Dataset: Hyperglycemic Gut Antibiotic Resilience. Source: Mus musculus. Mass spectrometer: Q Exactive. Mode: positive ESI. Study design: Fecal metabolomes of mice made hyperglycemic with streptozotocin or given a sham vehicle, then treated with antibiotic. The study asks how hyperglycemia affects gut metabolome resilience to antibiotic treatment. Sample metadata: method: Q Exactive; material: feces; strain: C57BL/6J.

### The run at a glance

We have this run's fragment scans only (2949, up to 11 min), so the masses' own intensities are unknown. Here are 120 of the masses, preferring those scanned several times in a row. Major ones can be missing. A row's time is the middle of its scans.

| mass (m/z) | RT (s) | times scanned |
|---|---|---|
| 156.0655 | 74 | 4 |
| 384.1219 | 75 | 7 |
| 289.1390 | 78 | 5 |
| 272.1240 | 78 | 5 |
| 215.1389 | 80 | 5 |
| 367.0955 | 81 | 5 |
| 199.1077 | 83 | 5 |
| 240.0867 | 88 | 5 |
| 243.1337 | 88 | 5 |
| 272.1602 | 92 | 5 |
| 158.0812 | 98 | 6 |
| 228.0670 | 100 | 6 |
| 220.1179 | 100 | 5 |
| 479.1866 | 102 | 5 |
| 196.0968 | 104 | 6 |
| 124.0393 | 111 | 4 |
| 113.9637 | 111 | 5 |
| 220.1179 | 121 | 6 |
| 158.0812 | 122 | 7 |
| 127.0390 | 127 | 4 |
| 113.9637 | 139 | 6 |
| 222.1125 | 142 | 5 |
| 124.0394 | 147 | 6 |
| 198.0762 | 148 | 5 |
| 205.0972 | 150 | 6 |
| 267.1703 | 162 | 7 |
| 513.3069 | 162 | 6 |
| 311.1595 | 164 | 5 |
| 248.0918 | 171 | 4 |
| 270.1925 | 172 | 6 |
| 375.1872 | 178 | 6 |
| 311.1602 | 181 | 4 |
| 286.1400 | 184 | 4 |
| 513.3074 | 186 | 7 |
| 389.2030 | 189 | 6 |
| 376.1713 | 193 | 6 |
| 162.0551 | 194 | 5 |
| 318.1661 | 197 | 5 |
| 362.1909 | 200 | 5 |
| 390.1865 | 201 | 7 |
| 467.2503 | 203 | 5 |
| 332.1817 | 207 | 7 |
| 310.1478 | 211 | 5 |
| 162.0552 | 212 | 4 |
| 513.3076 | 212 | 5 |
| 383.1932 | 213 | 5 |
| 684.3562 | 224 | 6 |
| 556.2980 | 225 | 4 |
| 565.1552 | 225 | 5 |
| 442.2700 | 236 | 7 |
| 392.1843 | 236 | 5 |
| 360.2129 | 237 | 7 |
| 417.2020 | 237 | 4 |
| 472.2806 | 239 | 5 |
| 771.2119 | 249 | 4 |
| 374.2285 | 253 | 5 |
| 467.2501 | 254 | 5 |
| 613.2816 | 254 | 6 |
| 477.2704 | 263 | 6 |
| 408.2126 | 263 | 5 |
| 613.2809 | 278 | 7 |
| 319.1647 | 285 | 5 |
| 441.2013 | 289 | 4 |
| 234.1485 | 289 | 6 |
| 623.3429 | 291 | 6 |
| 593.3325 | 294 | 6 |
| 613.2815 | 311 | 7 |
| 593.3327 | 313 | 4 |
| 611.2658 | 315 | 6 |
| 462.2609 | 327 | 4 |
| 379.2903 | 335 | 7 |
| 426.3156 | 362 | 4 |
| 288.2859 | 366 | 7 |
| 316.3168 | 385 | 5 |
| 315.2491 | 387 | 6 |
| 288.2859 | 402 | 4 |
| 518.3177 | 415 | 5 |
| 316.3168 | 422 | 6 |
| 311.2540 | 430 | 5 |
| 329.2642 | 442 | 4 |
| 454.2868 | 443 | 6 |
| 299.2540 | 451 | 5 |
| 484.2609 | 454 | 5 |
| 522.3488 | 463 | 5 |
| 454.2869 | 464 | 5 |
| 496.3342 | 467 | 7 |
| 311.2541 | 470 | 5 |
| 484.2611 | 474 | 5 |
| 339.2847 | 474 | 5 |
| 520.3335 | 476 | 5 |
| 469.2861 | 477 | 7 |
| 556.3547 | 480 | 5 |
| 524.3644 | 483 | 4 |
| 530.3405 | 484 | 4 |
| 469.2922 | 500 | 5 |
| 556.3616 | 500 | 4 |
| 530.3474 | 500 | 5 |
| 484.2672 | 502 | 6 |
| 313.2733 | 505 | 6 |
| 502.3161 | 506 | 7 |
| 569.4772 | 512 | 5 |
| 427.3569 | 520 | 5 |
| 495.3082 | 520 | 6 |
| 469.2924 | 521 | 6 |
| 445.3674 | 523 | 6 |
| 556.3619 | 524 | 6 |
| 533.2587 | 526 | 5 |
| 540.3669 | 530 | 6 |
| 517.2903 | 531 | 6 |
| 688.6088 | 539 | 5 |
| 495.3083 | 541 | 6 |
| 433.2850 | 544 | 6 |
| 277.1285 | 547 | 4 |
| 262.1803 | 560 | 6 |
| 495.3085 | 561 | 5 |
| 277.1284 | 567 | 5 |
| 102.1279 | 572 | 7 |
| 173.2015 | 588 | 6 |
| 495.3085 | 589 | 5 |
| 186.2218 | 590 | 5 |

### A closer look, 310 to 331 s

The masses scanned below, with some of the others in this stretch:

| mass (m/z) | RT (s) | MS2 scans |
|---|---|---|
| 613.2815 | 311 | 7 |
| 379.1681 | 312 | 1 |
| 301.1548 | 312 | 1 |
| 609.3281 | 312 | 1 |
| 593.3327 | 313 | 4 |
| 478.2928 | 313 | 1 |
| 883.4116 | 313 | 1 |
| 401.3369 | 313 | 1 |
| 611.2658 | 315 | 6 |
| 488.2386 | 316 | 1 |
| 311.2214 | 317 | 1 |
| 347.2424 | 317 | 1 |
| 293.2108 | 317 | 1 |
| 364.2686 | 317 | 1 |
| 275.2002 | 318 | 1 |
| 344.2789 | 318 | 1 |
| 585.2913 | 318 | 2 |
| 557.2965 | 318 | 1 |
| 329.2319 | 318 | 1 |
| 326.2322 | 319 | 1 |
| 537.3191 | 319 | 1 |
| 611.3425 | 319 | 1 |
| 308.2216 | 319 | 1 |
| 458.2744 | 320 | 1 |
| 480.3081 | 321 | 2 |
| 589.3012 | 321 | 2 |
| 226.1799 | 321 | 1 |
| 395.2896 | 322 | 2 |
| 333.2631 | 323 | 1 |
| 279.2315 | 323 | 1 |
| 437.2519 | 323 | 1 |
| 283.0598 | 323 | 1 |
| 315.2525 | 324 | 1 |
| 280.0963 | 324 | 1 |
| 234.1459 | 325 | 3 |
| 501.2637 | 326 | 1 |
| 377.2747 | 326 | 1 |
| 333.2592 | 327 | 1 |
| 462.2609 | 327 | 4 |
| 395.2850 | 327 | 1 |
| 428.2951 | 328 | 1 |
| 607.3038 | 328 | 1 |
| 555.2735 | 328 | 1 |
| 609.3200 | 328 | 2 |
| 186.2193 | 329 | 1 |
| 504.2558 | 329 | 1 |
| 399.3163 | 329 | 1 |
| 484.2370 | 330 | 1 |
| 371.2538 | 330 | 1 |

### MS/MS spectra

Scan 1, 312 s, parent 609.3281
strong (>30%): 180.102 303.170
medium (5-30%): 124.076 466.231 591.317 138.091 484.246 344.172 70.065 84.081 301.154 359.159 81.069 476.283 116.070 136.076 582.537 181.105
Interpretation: Ion C33H45N4O7+, likely [M+H]+ of C33H44N4O7; structure open. Likely class: Tetrapyrroles and derivatives.
Fragment ions:
  591.317 C33H43N4O6+
  466.231 C26H32N3O5+
  359.159 C19H23N2O5+
  303.170 C17H23N2O3+
  301.154 C17H21N2O3+
  180.102 C10H14NO2+
  138.091 C8H12NO+
  136.076 C8H10NO+
  124.076 C7H10NO+
  116.070 C5H10NO2+
  84.081 C5H10N+
  81.069 C6H9+
  70.065 C4H8N+

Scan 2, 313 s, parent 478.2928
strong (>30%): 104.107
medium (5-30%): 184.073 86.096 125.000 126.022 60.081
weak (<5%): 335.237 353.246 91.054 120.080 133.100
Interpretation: Ion C23H45NO7P+, likely [M+H]+ of C23H44NO7P; structure open. Likely class: Glycerophospholipids.
Fragment ions:
  184.073 C5H15NO4P+
  125.000 C2H6O4P+
  104.107 C5H14NO+
  86.096 C5H12N+
  60.081 C3H10N+

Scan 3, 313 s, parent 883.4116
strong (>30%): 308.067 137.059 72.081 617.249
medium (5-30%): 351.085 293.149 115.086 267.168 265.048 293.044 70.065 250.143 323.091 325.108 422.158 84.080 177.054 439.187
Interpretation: Best ion formula, uncertain: C48H59N4O12+.
Fragment ions:
  617.249 C34H37N2O9+
  439.187 C24H27N2O6+
  293.149 C15H21N2O4+
  265.048 C16H9O4+
  250.143 C14H20NO3+
  177.054 C10H9O3+
  137.059 C8H9O2+
  115.086 C5H11N2O+
  84.080 C5H10N+
  72.081 C4H10N+
  70.065 C4H8N+

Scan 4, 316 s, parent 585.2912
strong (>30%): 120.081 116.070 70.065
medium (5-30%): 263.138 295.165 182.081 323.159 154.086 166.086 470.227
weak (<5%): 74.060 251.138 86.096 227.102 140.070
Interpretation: Ion C30H41N4O8+, likely [M+H]+ of C30H40N4O8; structure open. Likely class: Carboxylic acids and derivatives.
Fragment ions:
  470.227 C25H32N3O6+
  323.159 C16H23N2O5+
  295.165 C15H23N2O4+
  263.138 C14H19N2O3+
  251.138 C13H19N2O3+
  182.081 C9H12NO3+
  166.086 C9H12NO2+
  154.086 C8H12NO2+
  120.081 C8H10N+
  116.070 C5H10NO2+
  74.060 C3H8NO+
  70.065 C4H8N+

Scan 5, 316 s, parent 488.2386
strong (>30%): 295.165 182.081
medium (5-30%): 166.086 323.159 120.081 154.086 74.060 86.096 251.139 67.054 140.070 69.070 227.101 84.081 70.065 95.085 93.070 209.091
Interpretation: Best ion formula, uncertain: C23H36NO10+. The selected precursor is its M+2 isotope peak.

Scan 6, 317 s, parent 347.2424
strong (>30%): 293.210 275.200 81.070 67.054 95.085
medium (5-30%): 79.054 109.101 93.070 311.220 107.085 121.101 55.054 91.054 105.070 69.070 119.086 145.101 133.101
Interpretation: Ion C18H35O6+, likely [M+H]+ of C18H34O6; structure open. Likely class: Fatty Acyls.
Fragment ions:
  311.220 C18H31O4+
  293.210 C18H29O3+
  275.200 C18H27O2+
  145.101 C11H13+
  133.101 C10H13+
  121.101 C9H13+
  119.086 C9H11+
  109.101 C8H13+
  107.085 C8H11+
  105.070 C8H9+
  95.085 C7H11+
  93.070 C7H9+
  91.054 C7H7+
  81.070 C6H9+
  79.054 C6H7+
  69.070 C5H9+
  67.054 C5H7+
  55.054 C4H7+

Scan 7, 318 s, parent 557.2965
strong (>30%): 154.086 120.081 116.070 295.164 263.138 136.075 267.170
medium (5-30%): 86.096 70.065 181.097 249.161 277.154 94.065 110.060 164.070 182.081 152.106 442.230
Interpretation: Ion C29H41N4O7+, likely [M+H]+ of C29H40N4O7; structure open.
Fragment ions:
  295.164 C15H23N2O4+
  277.154 C15H21N2O3+
  267.170 C14H23N2O3+
  263.138 C14H19N2O3+
  249.161 C14H21N2O2+
  182.081 C9H12NO3+
  181.097 C9H13N2O2+
  164.070 C9H10NO2+
  154.086 C8H12NO2+
  152.106 C9H14NO+
  136.075 C8H10NO+
  120.081 C8H10N+
  116.070 C5H10NO2+
  110.060 C6H8NO+
  94.065 C6H8N+
  86.096 C5H12N+
  70.065 C4H8N+

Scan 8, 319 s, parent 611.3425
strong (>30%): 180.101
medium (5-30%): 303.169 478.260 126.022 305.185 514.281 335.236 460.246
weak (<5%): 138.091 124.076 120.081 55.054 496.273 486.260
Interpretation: Best ion formula, uncertain: C33H47N4O7+. Another ion of the same compound would help confirm this.
Fragment ions:
  478.260 C29H36NO5+
  335.236 C24H31O+
  305.185 C17H25N2O3+
  303.169 C17H23N2O3+
  180.101 C10H14NO2+
  138.091 C8H12NO+
  124.076 C7H10NO+

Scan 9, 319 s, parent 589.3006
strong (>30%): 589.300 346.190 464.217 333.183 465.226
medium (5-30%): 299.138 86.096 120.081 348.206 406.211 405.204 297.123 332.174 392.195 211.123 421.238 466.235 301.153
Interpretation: Ion C33H41N4O6+, likely [M+H]+ of C33H40N4O6; structure open. Likely class: Tetrapyrroles and derivatives.
Fragment ions:
  589.300 C33H41N4O6+ (precursor)
  465.226 C28H33O6+
  464.217 C26H30N3O5+
  406.211 C24H28N3O3+
  392.195 C23H26N3O3+
  348.206 C22H26N3O+
  346.190 C22H24N3O+
  332.174 C21H22N3O+
  301.153 C17H21N2O3+
  299.138 C17H19N2O3+
  297.123 C17H17N2O3+
  211.123 C14H15N2+
  120.081 C8H10N+
  86.096 C5H12N+
Chance of each structure for C33H40N4O6 [M+H]+:
  CC=C1C(=CC2=NC(=Cc3[nH]c(CC4NC(=O)C(CC)=C4C)c(C)c3CCC(=O)O)C(CCC(=O)O)=C2C)NC(=O)C1C (in silico): 10%
  something else: 90%

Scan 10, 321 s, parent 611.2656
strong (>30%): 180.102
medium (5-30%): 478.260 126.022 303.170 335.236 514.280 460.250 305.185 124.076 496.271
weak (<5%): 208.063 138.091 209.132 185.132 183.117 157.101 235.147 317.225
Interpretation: Best ion formula, uncertain: C26H47N2O10S2+. A better scan would help confirm this.
Fragment ions:
  305.185 C17H25N2O3+
  303.170 C17H23N2O3+
  208.063 C7H14NO4S+
  180.102 C10H14NO2+
  138.091 C8H12NO+
  126.022 C2H8NO3S+
  124.076 C7H10NO+

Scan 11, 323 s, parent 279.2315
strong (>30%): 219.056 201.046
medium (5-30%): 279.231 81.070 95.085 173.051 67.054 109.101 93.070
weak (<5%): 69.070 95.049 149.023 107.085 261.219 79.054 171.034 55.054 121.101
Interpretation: The ion is C18H31O2+.

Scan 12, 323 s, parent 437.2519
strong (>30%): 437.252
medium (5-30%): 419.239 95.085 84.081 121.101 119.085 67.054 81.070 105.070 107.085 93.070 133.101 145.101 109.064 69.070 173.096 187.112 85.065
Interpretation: Low-mass fragments fit 145.101 C11H13+, 133.101 C10H13+, 121.101 C9H13+, 119.085 C9H11+, 107.085 C8H11+, 105.070 C8H9+, 95.085 C7H11+, 93.070 C7H9+, 85.065 C5H9O+, 84.081 C5H10N+, 81.070 C6H9+, 69.070 C5H9+, 67.054 C5H7+.

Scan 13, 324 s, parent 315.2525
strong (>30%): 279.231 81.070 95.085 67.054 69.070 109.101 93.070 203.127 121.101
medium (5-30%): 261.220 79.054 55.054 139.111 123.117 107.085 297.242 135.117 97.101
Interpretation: Tentatively the lipid FA 18:1;O2 (C18H34O4, [M+H]+).
Fragment ions:
  297.242 C18H33O3+
  279.231 C18H31O2+
  261.220 C18H29O+
  203.127 C10H19O4+
  139.111 C9H15O+
  135.117 C10H15+
  123.117 C9H15+
  121.101 C9H13+
  109.101 C8H13+
  107.085 C8H11+
  97.101 C7H13+
  95.085 C7H11+
  93.070 C7H9+
  81.070 C6H9+
  79.054 C6H7+
  69.070 C5H9+
  67.054 C5H7+
  55.054 C4H7+

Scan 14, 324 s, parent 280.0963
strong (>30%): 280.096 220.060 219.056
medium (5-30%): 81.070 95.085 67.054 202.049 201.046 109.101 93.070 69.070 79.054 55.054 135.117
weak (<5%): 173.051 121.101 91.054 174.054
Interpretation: Precursor loses C6H6 to 202.049. Low-mass fragments fit 109.101 C8H13+, 95.085 C7H11+, 93.070 C7H9+, 91.054 C7H7+, 81.070 C6H9+, 79.054 C6H7+, 69.070 C5H9+, 67.054 C5H7+, 55.054 C4H7+.

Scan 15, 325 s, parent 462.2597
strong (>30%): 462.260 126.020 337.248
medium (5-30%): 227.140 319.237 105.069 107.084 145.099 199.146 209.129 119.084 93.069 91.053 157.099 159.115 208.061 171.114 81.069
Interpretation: No annotation.

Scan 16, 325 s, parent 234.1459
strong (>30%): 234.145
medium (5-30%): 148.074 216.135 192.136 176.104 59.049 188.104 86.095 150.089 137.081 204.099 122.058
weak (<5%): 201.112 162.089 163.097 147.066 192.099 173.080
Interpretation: Precursor loses H2O to 216.135, C2H2O to 192.136, C3H6 to 192.099, C2H6O to 188.104. Low-mass fragments fit 59.049 C3H7O+. Tentative formulas, best first: C12H21NNaO2+ 0.09.

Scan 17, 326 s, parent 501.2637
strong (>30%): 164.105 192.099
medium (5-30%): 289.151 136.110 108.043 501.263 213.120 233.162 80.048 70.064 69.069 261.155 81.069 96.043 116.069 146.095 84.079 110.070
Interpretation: Low-mass fragments fit 70.064 C4H8N+, 69.069 C5H9+.

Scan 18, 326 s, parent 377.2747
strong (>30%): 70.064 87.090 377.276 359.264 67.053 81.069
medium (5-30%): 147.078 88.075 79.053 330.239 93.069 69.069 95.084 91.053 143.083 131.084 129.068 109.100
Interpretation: Precursor loses H2O to 359.264. Low-mass fragments fit 79.053 C6H7+, 70.064 C4H8N+, 69.069 C5H9+, 67.053 C5H7+.

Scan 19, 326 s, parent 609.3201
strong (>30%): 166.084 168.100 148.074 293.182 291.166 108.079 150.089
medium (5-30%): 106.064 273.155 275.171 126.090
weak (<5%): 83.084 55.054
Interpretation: Best ion formula, uncertain: C33H43N4O7+. The selected precursor is its M+2 isotope peak.

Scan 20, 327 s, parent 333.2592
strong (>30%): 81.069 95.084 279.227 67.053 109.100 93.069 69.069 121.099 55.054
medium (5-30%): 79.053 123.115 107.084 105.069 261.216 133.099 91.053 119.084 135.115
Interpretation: Precursor loses 3 H2O to 279.227. Low-mass fragments fit 69.069 C5H9+, 67.053 C5H7+, 55.054 C4H7+.

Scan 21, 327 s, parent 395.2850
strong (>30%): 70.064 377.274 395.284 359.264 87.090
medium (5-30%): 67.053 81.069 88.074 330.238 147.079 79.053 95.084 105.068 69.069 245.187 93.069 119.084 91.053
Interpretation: Precursor loses H2O to 377.274, 2 H2O to 359.264. Low-mass fragments fit 70.064 C4H8N+, 69.069 C5H9+, 67.053 C5H7+.

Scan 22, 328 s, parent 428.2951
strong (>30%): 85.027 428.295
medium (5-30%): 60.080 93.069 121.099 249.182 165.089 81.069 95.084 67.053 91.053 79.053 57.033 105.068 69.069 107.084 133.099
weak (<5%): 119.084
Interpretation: Low-mass fragments fit 69.069 C5H9+, 67.053 C5H7+, 60.080 C3H10N+, 57.033 C3H5O+.

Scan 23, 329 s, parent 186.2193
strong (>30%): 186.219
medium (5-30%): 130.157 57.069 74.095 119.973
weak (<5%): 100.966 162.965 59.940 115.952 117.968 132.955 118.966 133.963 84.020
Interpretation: Precursor loses C4H8 to 130.157. Low-mass fragments fit 57.069 C4H9+.

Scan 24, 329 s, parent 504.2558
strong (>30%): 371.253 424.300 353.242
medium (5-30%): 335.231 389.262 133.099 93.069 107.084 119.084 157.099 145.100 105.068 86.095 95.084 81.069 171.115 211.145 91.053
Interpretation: Precursor loses SO3 to 424.300.

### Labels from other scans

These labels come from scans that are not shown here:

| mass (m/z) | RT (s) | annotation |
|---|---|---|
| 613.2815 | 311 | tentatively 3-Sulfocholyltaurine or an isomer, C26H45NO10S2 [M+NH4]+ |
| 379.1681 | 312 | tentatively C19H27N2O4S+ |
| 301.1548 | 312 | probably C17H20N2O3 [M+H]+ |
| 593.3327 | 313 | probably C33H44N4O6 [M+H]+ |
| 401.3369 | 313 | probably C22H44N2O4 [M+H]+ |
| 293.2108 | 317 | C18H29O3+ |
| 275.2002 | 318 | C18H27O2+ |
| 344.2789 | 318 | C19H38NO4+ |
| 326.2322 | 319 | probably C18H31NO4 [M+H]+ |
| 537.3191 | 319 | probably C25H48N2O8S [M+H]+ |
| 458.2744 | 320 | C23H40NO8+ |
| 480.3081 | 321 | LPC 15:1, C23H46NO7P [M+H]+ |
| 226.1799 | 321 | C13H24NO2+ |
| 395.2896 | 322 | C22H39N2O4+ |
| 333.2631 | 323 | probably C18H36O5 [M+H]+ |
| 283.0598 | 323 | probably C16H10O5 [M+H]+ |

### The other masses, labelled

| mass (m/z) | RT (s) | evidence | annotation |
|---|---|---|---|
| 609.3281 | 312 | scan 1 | probably C33H44N4O7 [M+H]+ |
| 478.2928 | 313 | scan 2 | probably C23H44NO7P [M+H]+ |
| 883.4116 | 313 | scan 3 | tentatively C48H59N4O12+ |
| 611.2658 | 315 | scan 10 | tentatively C26H47N2O10S2+ |
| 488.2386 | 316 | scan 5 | perhaps an isotope peak of C23H36NO10+ |
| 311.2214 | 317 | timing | probably [M+H-2H2O]+ of the molecule that gives 347.2424 (C18H34O6) |
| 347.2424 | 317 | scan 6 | probably C18H34O6 [M+H]+ |
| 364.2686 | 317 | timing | probably [M+NH4]+ of the molecule that gives 347.2424 (C18H34O6) |
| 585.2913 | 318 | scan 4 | probably C30H40N4O8 [M+H]+ |
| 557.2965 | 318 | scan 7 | probably C29H40N4O7 [M+H]+ |
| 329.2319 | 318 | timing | probably [M+H-H2O]+ of the molecule that gives 347.2424 (C18H34O6) |
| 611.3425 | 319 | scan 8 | tentatively C33H47N4O7+ |
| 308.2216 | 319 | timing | probably [M+H-H2O]+ of the molecule that gives 326.2322 (C18H31NO4) |
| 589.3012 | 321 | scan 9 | probably C33H40N4O6 [M+H]+ |
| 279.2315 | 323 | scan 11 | probably C18H31O2+ |
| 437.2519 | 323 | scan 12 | not assigned |
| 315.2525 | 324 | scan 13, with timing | tentatively FA 18:1;O2, C18H34O4 [M+H]+, though it may just be [M+H-H2O]+ of the molecule that gives 333.2631 (C18H36O5) |
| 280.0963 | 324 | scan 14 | not assigned |
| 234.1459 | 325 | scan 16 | not assigned |
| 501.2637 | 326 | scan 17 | not assigned |
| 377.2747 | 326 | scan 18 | not assigned |
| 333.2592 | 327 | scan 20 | not assigned |
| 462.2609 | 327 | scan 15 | not assigned |
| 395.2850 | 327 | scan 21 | not assigned |
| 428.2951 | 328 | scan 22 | not assigned |
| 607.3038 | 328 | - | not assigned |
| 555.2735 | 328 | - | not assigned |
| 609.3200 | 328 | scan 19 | perhaps an isotope peak of C33H43N4O7+ |
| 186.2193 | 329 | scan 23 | not assigned |
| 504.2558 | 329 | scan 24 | not assigned |
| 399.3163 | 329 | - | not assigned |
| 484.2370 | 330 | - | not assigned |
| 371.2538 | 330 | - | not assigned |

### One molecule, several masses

- At 317 s, 4 masses probably come from one molecule, C18H34O6: 347.2424 [M+H]+, 364.2686 [M+NH4]+, 329.2319 [M+H-H2O]+ and 311.2214 [M+H-2H2O]+.
- At 319 s, 2 masses probably come from one molecule, C18H31NO4: 326.2322 [M+H]+ and 308.2216 [M+H-H2O]+.